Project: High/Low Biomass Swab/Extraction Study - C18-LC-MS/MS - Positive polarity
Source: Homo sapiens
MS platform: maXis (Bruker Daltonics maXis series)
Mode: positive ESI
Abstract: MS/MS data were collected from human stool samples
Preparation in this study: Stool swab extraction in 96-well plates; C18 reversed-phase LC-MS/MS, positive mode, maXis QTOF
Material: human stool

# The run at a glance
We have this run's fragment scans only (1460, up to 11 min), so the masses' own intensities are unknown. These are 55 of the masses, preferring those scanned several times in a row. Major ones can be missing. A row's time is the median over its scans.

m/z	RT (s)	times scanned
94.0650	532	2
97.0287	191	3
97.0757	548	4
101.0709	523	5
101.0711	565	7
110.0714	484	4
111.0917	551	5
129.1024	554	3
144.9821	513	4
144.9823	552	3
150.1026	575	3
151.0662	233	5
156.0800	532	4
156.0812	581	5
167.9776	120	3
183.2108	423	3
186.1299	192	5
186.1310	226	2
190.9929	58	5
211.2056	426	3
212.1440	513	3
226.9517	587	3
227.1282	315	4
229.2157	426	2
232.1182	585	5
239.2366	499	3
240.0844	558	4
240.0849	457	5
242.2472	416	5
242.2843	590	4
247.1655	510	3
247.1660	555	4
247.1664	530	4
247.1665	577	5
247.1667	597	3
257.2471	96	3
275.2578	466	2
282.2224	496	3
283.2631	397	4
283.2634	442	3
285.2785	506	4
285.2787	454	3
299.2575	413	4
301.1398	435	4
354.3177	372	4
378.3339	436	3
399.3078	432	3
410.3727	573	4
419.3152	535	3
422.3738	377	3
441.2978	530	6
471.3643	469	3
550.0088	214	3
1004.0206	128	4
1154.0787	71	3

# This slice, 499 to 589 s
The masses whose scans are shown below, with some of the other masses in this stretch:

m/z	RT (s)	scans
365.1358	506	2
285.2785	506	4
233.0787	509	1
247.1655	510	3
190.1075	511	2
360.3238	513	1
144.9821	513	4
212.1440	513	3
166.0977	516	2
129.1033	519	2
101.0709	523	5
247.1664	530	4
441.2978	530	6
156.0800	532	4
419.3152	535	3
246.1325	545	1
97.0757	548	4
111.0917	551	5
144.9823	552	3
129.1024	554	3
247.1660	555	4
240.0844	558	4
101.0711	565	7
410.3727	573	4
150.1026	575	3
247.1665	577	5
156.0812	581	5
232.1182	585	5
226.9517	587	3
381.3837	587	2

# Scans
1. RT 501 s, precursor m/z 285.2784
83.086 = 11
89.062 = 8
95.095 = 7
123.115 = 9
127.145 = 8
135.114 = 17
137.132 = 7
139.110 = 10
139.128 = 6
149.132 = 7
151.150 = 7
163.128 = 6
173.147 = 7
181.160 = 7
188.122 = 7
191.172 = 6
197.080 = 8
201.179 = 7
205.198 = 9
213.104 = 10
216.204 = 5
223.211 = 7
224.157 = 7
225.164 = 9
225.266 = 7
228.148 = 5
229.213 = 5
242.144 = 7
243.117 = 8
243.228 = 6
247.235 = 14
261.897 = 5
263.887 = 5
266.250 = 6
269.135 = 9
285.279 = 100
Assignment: Ion formula C18H37O2+; adduct and structure open. A better scan would help confirm this.

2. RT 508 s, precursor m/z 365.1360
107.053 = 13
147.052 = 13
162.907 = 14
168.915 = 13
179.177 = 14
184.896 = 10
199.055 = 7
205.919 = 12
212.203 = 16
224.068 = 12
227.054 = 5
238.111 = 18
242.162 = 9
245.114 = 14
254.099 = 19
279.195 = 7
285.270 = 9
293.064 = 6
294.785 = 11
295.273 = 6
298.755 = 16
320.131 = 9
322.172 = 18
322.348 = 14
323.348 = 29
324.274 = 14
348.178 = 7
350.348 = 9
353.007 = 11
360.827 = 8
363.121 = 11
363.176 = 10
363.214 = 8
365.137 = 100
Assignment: Tentative composition C20H22NaO5+. This ion alone may not settle the call. Much of the strong signal is not assigned to this ion.

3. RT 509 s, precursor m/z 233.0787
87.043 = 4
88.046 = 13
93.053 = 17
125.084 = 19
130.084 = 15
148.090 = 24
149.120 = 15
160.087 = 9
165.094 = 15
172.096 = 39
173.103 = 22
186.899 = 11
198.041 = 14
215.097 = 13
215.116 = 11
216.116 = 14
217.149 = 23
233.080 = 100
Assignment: Neutral losses: H2O + NH3 to 198.041. Fragments with one fitting formula: 93.053 C3H9O3+, 87.043 C4H7O2+.

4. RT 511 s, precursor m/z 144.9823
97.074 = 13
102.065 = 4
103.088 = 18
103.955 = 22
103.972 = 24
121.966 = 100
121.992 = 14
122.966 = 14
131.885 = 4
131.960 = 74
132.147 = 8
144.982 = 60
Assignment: Reads as iron adduct ion (FeC3H7NO2+). A better scan would help confirm this.

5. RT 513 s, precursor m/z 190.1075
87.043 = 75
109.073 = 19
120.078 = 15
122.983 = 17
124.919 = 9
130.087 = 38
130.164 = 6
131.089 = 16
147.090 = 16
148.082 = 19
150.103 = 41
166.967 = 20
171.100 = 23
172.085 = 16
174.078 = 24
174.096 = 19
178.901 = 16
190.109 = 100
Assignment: Tentative composition C8H16NO4+.

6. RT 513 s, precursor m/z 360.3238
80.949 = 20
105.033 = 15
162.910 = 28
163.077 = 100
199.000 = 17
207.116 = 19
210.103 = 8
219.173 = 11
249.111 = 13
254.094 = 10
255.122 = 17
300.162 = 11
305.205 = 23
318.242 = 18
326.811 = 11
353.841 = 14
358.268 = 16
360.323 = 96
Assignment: Ion formula C22H43NNaO+; adduct and structure open. This ion alone may not settle the call. Much of the strong signal is not assigned to this ion.

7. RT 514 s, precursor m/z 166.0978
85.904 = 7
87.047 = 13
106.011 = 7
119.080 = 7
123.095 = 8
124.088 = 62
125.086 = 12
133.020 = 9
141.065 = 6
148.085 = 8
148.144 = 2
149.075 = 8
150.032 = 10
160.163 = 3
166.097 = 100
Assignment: Ion formula C8H12N3O+; adduct and structure open. A better scan would help confirm this.

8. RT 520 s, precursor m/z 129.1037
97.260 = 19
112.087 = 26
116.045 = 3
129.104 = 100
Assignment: Tentative composition C6H13N2O+. A better scan would help confirm this.

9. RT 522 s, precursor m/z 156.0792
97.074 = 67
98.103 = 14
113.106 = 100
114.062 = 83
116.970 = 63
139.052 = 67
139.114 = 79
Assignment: Neutral losses: NH3 to 139.052.

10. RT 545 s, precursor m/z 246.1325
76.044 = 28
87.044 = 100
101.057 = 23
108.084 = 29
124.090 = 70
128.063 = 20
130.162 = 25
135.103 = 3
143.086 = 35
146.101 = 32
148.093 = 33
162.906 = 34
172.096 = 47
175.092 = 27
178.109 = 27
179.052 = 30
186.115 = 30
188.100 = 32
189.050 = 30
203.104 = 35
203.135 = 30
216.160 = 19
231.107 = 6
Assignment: Fragments with one fitting formula: 143.086 C11H11+, 87.044 C4H7O2+.

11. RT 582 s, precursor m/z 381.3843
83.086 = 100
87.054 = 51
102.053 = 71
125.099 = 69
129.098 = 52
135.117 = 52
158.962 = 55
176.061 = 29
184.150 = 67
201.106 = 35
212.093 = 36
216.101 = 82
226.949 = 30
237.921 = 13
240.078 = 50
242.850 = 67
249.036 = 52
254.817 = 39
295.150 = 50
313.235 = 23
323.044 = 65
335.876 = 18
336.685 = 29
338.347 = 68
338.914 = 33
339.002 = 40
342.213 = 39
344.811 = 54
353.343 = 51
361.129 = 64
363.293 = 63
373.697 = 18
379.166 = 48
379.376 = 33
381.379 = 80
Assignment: Fragments with one fitting formula: 87.054 C3H7N2O+, 83.086 C6H11+.

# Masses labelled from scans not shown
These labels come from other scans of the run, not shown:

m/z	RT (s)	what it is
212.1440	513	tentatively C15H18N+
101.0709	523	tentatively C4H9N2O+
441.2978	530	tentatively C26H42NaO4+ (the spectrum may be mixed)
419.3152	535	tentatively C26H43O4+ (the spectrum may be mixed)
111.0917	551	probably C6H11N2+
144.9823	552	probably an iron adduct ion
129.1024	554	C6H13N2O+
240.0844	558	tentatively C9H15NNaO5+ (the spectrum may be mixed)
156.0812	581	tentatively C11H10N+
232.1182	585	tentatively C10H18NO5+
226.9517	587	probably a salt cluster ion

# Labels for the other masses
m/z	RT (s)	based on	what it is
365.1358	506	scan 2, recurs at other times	tentatively C20H22NaO5+ (the spectrum may be mixed) (perhaps background, or a peak's tail)
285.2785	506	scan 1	probably C18H37O2+
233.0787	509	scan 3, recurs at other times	unknown (perhaps background, or a peak's tail)
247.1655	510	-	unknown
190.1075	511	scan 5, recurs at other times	tentatively C8H16NO4+ (perhaps background, or a peak's tail)
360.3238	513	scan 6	probably C22H43NNaO+ (the spectrum may be mixed)
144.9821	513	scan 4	probably an iron adduct ion
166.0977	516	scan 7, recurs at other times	probably C8H12N3O+ (perhaps background, or a peak's tail)
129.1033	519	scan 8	tentatively C6H13N2O+
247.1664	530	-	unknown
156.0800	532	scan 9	unknown
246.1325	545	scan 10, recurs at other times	unknown (perhaps background, or a peak's tail)
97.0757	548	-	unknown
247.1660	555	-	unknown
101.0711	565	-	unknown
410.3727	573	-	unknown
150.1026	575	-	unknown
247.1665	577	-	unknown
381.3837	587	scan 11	unknown